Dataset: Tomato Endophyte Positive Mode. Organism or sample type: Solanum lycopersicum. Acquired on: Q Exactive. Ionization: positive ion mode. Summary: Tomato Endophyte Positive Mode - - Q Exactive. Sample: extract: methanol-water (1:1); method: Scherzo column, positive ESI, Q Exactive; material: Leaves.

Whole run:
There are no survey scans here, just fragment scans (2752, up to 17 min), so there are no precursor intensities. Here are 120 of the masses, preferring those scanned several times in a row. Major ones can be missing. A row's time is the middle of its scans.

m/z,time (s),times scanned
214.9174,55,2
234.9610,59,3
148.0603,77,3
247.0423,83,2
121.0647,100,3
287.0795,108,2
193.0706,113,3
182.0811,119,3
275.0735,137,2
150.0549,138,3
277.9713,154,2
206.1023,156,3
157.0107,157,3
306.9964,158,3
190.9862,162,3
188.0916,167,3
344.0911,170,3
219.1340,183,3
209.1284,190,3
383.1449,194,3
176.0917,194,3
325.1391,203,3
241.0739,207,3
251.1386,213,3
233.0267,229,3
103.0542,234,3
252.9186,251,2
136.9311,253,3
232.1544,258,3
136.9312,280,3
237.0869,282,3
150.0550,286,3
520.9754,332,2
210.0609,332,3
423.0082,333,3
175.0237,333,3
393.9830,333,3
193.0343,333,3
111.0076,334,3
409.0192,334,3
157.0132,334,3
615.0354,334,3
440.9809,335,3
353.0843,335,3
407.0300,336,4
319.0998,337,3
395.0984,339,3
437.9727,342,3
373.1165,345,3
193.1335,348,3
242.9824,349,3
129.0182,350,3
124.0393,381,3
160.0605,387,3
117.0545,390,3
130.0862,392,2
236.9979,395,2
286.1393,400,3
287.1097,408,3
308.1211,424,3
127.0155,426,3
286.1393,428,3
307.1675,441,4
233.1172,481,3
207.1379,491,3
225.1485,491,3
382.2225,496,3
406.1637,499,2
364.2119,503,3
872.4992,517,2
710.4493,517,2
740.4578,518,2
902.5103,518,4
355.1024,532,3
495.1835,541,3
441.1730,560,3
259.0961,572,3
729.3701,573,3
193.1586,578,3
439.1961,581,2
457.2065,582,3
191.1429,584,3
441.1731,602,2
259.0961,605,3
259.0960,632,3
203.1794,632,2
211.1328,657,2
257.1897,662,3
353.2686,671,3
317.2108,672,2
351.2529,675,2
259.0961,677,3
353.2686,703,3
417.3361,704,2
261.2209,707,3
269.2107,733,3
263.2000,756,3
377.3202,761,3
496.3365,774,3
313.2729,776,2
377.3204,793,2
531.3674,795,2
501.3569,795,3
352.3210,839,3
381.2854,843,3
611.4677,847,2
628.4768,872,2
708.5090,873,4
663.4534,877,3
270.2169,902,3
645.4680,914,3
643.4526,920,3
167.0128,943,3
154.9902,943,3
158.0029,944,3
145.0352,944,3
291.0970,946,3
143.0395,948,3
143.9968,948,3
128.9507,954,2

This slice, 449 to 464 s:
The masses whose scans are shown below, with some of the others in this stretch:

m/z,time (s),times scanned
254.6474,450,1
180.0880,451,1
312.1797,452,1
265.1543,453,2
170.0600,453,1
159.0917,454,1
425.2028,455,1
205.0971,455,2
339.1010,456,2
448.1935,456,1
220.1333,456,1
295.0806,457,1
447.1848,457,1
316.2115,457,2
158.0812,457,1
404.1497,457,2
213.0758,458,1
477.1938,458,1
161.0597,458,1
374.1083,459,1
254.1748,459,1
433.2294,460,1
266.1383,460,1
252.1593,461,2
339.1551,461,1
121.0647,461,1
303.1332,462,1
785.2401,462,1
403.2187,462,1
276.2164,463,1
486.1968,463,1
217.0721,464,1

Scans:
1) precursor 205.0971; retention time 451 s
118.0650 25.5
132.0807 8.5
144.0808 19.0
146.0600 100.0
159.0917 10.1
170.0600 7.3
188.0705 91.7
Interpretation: [M+H]+, C11H12N2O2, NC(Cc1c[nH]c2ccccc12)C(=O)O, Tryptophan [level 2] Ambiguous: O=C(O)CNCc1c[nH]c2ccccc12 fits too. Class: Organoheterocyclic compounds / Indoles and derivatives.
Assigned peaks: 188.0705: C11H10NO2+ (loss of NH3); 170.0600: C11H8NO+ (loss of H2O + NH3); 159.0917: C10H11N2+ (loss of CH2O2); 146.0600: C9H8NO+ (loss of C2H5NO); 144.0808: C10H10N+ (loss of CH3NO2); 132.0807: C9H10N+ (loss of C2H3NO2); 118.0650: C8H8N+ (loss of C3H5NO2)

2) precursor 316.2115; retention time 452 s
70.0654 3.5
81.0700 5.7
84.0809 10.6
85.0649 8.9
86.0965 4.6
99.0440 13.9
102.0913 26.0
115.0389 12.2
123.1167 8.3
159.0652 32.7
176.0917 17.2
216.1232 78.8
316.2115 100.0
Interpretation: The ion is C16H30NO5+. Estimated probability 1.00.
Assigned peaks: 316.2115: C16H30NO5+ precursor; 216.1232: C10H18NO4+ (loss of C6H12O); 176.0917: C7H14NO4+ (loss of C9H16O); 159.0652: C7H11O4+ (loss of C9H19NO); 123.1167: C9H15+ (loss of C7H15NO5); 115.0389: C5H7O3+; 102.0913: C5H12NO+; 99.0440: C5H7O2+; 86.0965: C5H12N+; 85.0649: C5H9O+; 84.0809: C5H10N+; 81.0700: C6H9+; 70.0654: C4H8N+

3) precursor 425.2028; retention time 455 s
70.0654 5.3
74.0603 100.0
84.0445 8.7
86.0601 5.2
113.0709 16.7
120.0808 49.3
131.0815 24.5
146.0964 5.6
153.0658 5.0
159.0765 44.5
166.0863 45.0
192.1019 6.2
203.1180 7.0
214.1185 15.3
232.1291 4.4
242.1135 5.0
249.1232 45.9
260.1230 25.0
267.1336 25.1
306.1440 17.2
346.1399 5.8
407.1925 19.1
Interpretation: C19H29N4O7+; most likely C19H28N4O7 as [M+H]+. No structure assigned. Estimated probability 1.00.
Assigned peaks: 407.1925: C19H27N4O6+ (loss of H2O); 346.1399: C17H20N3O5+; 306.1440: C15H20N3O4+ (loss of C4H9NO3); 267.1336: C13H19N2O4+ (loss of C6H10N2O3); 260.1230: C10H18N3O5+ (loss of C9H11NO2); 249.1232: C13H17N2O3+ (loss of C6H12N2O4); 242.1135: C10H16N3O4+ (loss of C9H13NO3); 232.1291: C9H18N3O4+ (loss of C10H11NO3); 214.1185: C9H16N3O3+; 203.1180: C12H15N2O+; 192.1019: C11H14NO2+; 166.0863: C9H12NO2+; 159.0765: C6H11N2O3+; 153.0658: C7H9N2O2+; 146.0964: C10H12N+; 131.0815: C5H11N2O2+; 120.0808: C8H10N+; 113.0709: C5H9N2O+; 86.0601: C4H8NO+; 84.0445: C4H6NO+; 74.0603: C3H8NO+; 70.0654: C4H8N+
Candidates for C19H28N4O7 [M+H]+, with the chance of each: CC(O)C(N)C(=O)NCC(=O)NC(C(=O)NC(Cc1ccccc1)C(=O)O)C(C)O (in silico) (0.11); CC(O)C(NC(=O)CN)C(=O)NC(C(=O)NC(Cc1ccccc1)C(=O)O)C(C)O (in silico) (0.04); not listed (0.85)

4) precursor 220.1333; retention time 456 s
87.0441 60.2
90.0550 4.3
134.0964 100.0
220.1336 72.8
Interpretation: The ion is C13H18NO2+. Estimated probability 0.97.
Assigned peaks: 220.1336: C13H18NO2+ precursor; 134.0964: C9H12N+ (loss of C4H6O2); 90.0550: C3H8NO2+ (loss of C10H10); 87.0441: C4H7O2+ (loss of C9H11N)

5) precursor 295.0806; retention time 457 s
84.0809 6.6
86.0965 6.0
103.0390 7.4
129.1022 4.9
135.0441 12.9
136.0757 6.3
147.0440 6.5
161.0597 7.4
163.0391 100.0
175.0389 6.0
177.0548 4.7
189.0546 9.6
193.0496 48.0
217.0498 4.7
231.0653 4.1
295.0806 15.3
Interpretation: The ion is C14H15O7+. Estimated probability 1.00.
Assigned peaks: 295.0806: C14H15O7+ precursor; 231.0653: C13H11O4+ (loss of CH2O2 + H2O); 217.0498: C12H9O4+ (loss of C2H6O3); 193.0496: C10H9O4+ (loss of C4H6O3); 189.0546: C11H9O3+ (loss of C3H6O4); 177.0548: C10H9O3+ (loss of C4H6O4); 175.0389: C10H7O3+ (loss of C4H8O4); 163.0391: C9H7O3+ (loss of C5H8O4); 161.0597: C10H9O2+ (loss of C4H6O5); 147.0440: C9H7O2+ (loss of C5H8O5); 135.0441: C8H7O2+ (loss of C6H8O5); 103.0390: C4H7O3+ (loss of C10H8O4)
Candidates for C14H16O8 [M+H-H2O]+, with the chance of each: O=CC(O)C(O)C(O)C(O)C(=O)C=Cc1ccc(O)c(O)c1 (in silico) (0.12); not listed (0.88)

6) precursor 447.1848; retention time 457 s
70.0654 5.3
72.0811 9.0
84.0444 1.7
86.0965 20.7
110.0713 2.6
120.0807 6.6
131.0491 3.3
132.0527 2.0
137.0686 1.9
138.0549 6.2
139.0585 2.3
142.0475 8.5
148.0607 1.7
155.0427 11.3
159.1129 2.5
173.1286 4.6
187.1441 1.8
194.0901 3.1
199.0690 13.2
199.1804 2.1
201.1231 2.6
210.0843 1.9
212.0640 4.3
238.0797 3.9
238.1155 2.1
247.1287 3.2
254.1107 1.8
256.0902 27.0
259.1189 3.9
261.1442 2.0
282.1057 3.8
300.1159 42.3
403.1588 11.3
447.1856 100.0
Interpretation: Comes out with scan 3, and the two masses fit one molecule, C19H28N4O7, as [M+H]+ there and [M+Na]+ here. That would make the ion C19H28N4NaO7+.
Assigned peaks: 447.1856: C19H28N4NaO7+ precursor; 403.1588: C17H24N4NaO6+ (loss of C2H4O); 300.1159: C10H19N3NaO6+ (loss of C9H9NO); 282.1057: C10H17N3NaO5+ (loss of C9H11NO2); 261.1442: C11H21N2O5+ (loss of C8H7N2NaO2); 259.1189: C13H15N4O2+ (loss of C6H13NaO5); 256.0902: C8H15N3NaO5+ (loss of C11H13NO2); 254.1107: C9H17N3NaO4+ (loss of C10H11NO3); 247.1287: C10H19N2O5+; 238.1155: C9H17N3NaO3+; 238.0797: C8H13N3NaO4+; 212.0640: C6H11N3NaO4+; 210.0843: C7H13N3NaO3+; 201.1231: C9H17N2O3+; 199.1804: C11H23N2O+; 199.0690: C6H12N2NaO4+; 194.0901: C7H13N3NaO2+; 187.1441: C9H19N2O2+; 173.1286: C8H17N2O2+; 159.1129: C7H15N2O2+; 155.0427: C4H8N2NaO3+; 148.0607: C5H10NO4+; 142.0475: C4H9NNaO3+; 138.0549: C7H8NO2+; 137.0686: C5H10N2NaO+; 132.0527: C5H7N3Na+; 131.0491: C9H7O+; 120.0807: C8H10N+; 110.0713: C5H8N3+; 86.0965: C5H12N+; 84.0444: C4H6NO+; 72.0811: C4H10N+; 70.0654: C4H8N+

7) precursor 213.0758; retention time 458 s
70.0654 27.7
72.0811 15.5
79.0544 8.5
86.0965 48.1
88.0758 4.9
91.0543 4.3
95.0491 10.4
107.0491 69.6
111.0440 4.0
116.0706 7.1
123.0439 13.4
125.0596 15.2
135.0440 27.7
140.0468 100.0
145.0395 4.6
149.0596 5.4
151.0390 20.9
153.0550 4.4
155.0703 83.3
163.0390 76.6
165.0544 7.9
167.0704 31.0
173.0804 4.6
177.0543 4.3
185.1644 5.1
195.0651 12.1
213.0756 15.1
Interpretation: Mass differences fit H2O to 195.0651, CH2O2 to 167.0704. Small ions: 155.0703 C8H11O3+, 125.0596 C7H9O2+, 123.0439 C7H7O2+, 107.0491 C7H7O+, 95.0491 C6H7O+, 79.0544 C6H7+, 70.0654 C4H8N+.

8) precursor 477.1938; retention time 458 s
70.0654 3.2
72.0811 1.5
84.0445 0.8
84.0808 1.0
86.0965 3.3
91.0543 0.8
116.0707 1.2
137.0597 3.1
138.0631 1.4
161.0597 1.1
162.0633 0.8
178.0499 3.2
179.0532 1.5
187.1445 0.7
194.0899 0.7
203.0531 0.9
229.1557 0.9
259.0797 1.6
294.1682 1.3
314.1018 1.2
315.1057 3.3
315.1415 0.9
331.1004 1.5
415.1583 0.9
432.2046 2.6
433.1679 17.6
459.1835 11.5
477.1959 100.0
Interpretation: Mass differences fit H2O to 459.1835. Small ions: 116.0707 C5H10NO2+, 86.0965 C5H12N+, 84.0808 C5H10N+, 72.0811 C4H10N+, 70.0654 C4H8N+.

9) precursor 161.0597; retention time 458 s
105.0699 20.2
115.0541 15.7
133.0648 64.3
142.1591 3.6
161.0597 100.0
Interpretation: The ion is C10H9O2+. Estimated probability 1.00.
Assigned peaks: 161.0597: C10H9O2+ precursor; 133.0648: C9H9O+ (loss of CO); 115.0541: C9H7+ (loss of CH2O2); 105.0699: C8H9+ (loss of C2O2)

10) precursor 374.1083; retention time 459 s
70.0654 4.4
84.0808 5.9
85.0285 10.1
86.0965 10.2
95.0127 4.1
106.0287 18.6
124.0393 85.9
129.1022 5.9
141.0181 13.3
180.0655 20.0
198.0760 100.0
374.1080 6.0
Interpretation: The ion is C15H20NO10+. Estimated probability 1.00. Class: Organooxygen compounds.
Assigned peaks: 374.1080: C15H20NO10+ precursor; 198.0760: C9H12NO4+ (loss of C6H8O6); 180.0655: C9H10NO3+ (loss of C6H10O7); 141.0181: C6H5O4+; 124.0393: C6H6NO2+; 106.0287: C6H4NO+; 95.0127: C5H3O2+; 86.0965: C5H12N+; 85.0285: C4H5O2+; 84.0808: C5H10N+; 70.0654: C4H8N+

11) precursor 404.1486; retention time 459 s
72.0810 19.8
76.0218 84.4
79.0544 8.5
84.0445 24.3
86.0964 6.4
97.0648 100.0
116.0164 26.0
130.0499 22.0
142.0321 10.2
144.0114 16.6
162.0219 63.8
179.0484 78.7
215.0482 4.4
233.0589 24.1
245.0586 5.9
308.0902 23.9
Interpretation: C16H26N3O7S+; most likely C16H25N3O7S as [M+H]+. No structure assigned. Estimated probability 0.93. Class: Carboxylic acids and derivatives.
Assigned peaks: 308.0902: C10H18N3O6S+ (loss of C6H8O); 245.0586: C9H13N2O4S+ (loss of C7H13NO3); 233.0589: C8H13N2O4S+ (loss of C8H13NO3); 162.0219: C5H8NO3S+; 144.0114: C5H6NO2S+; 142.0321: C6H8NOS+; 130.0499: C5H8NO3+; 116.0164: C4H6NOS+; 97.0648: C6H9O+; 86.0964: C5H12N+; 84.0445: C4H6NO+; 79.0544: C6H7+; 76.0218: C2H6NS+; 72.0810: C4H10N+

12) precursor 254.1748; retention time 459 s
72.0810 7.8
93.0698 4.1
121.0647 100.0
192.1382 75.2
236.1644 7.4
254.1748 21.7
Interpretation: C14H24NO3+; most likely C14H23NO3 as [M+H]+. No structure assigned. Estimated probability 0.99. Class: Phenols.
Assigned peaks: 254.1748: C14H24NO3+ precursor; 236.1644: C14H22NO2+ (loss of H2O); 192.1382: C12H18NO+ (loss of C2H6O2); 121.0647: C8H9O+ (loss of C6H15NO2); 93.0698: C7H9+ (loss of C7H15NO3); 72.0810: C4H10N+ (loss of C10H14O3)

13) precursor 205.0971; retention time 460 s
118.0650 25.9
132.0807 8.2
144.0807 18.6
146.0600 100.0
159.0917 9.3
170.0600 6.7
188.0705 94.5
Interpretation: Tryptophan, C11H12N2O2, [M+H]+, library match (level 2). SMILES NC(Cc1c[nH]c2ccccc12)C(=O)O The spectrum does not separate it from O=C(O)CNCc1c[nH]c2ccccc12. Class: Indoles and derivatives.
Assigned peaks: 188.0705: C11H10NO2+ (loss of NH3); 170.0600: C11H8NO+ (loss of H2O + NH3); 159.0917: C10H11N2+ (loss of CH2O2); 146.0600: C9H8NO+ (loss of C2H5NO); 144.0807: C10H10N+ (loss of CH3NO2); 132.0807: C9H10N+ (loss of C2H3NO2); 118.0650: C8H8N+ (loss of C3H5NO2)

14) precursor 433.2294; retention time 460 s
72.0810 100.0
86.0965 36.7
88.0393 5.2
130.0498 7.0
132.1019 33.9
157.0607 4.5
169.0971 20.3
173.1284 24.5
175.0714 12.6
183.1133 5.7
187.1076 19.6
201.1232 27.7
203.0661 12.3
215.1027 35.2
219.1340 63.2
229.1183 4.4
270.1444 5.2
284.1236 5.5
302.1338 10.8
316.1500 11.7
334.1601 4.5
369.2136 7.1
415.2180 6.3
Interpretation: C18H33N4O8+; most likely C18H32N4O8 as [M+H]+. No structure assigned. Estimated probability 1.00. Class: Polypeptides.
Assigned peaks: 415.2180: C18H31N4O7+ (loss of H2O); 369.2136: C17H29N4O5+ (loss of CH2O2 + H2O); 334.1601: C13H24N3O7+ (loss of C5H9NO); 316.1500: C13H22N3O6+ (loss of C5H11NO2); 302.1338: C12H20N3O6+ (loss of C6H13NO2); 284.1236: C12H18N3O5+ (loss of C6H15NO3); 270.1444: C12H20N3O4+ (loss of C6H13NO4); 229.1183: C10H17N2O4+; 219.1340: C9H19N2O4+; 215.1027: C9H15N2O4+; 203.0661: C7H11N2O5+; 201.1232: C9H17N2O3+; 187.1076: C8H15N2O3+; 183.1133: C9H15N2O2+; 175.0714: C6H11N2O4+; 173.1284: C8H17N2O2+; 169.0971: C8H13N2O2+; 157.0607: C6H9N2O3+; 132.1019: C6H14NO2+; 130.0498: C5H8NO3+; 88.0393: C3H6NO2+; 86.0965: C5H12N+; 72.0810: C4H10N+
Candidates for C18H32N4O8 [M+H]+, with the chance of each: CC(C)CC(NC(=O)C(CO)NC(=O)C(CC(=O)O)NC(=O)C(N)C(C)C)C(=O)O (in silico) (0.08); CCC(C)C(NC(=O)C(CO)NC(=O)C(CC(=O)O)NC(=O)C(N)C(C)C)C(=O)O (in silico) (0.04); not listed (0.88)

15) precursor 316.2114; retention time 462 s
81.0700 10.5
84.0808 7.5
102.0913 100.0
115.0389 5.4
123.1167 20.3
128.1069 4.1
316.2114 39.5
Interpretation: C16H30NO5+; most likely C16H29NO5 as [M+H]+. No structure assigned. Estimated probability 0.91. Class: Fatty Acyls.
Assigned peaks: 316.2114: C16H30NO5+ precursor; 128.1069: C7H14NO+ (loss of C9H16O4); 123.1167: C9H15+ (loss of C7H15NO5); 115.0389: C5H7O3+; 102.0913: C5H12NO+; 84.0808: C5H10N+; 81.0700: C6H9+
Candidates for C16H29NO5 [M+H]+, with the chance of each: COC(=O)CCC(=O)OCCN1C(C)(C)CC(O)CC1(C)C (0.11); CC1(C)CC(OC(=O)CCCC(=O)O)CC(C)(C)N1CCO (in silico) (0.03); COC(=O)CCC(=O)OC1CC(C)(C)N(CCO)C(C)(C)C1 (in silico) (0.03); not listed (0.83)

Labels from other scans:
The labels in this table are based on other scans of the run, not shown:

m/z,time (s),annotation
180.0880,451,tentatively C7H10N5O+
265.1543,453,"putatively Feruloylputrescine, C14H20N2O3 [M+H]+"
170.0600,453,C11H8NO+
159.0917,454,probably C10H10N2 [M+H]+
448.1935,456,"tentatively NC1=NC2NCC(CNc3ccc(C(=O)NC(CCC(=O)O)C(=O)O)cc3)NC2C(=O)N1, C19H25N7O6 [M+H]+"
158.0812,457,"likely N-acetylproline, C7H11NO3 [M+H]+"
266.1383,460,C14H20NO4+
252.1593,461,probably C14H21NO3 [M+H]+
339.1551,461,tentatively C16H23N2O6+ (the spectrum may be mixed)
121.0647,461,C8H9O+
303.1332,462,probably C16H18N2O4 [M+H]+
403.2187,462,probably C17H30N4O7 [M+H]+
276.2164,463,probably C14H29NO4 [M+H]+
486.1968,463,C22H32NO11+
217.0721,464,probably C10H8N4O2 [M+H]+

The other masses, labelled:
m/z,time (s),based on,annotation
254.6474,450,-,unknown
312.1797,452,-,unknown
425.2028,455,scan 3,probably C19H28N4O7 [M+H]+
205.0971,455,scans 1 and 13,"putatively Tryptophan or an isomer, C11H12N2O2 [M+H]+"
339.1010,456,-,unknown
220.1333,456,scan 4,C13H18NO2+
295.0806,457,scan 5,C14H15O7+
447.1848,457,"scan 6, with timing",probably [M+Na]+ of the molecule that gives 425.2028 (C19H28N4O7)
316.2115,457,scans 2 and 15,probably C16H29NO5 [M+H]+
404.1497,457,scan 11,probably C16H25N3O7S [M+H]+
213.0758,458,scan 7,unknown
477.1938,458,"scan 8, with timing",probably [M+2Na-H]+ of the molecule that gives 433.2294 (C18H32N4O8)
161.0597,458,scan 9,C10H9O2+
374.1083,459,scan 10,C15H20NO10+
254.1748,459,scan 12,probably C14H23NO3 [M+H]+
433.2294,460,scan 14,probably C18H32N4O8 [M+H]+
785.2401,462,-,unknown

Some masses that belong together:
- At 455 s, 2 masses probably come from one molecule, C19H28N4O7: 425.2028 [M+H]+ and 447.1848 [M+Na]+.
- At 460 s, 2 masses probably come from one molecule, C18H32N4O8: 433.2294 [M+H]+ and 477.1938 [M+2Na-H]+.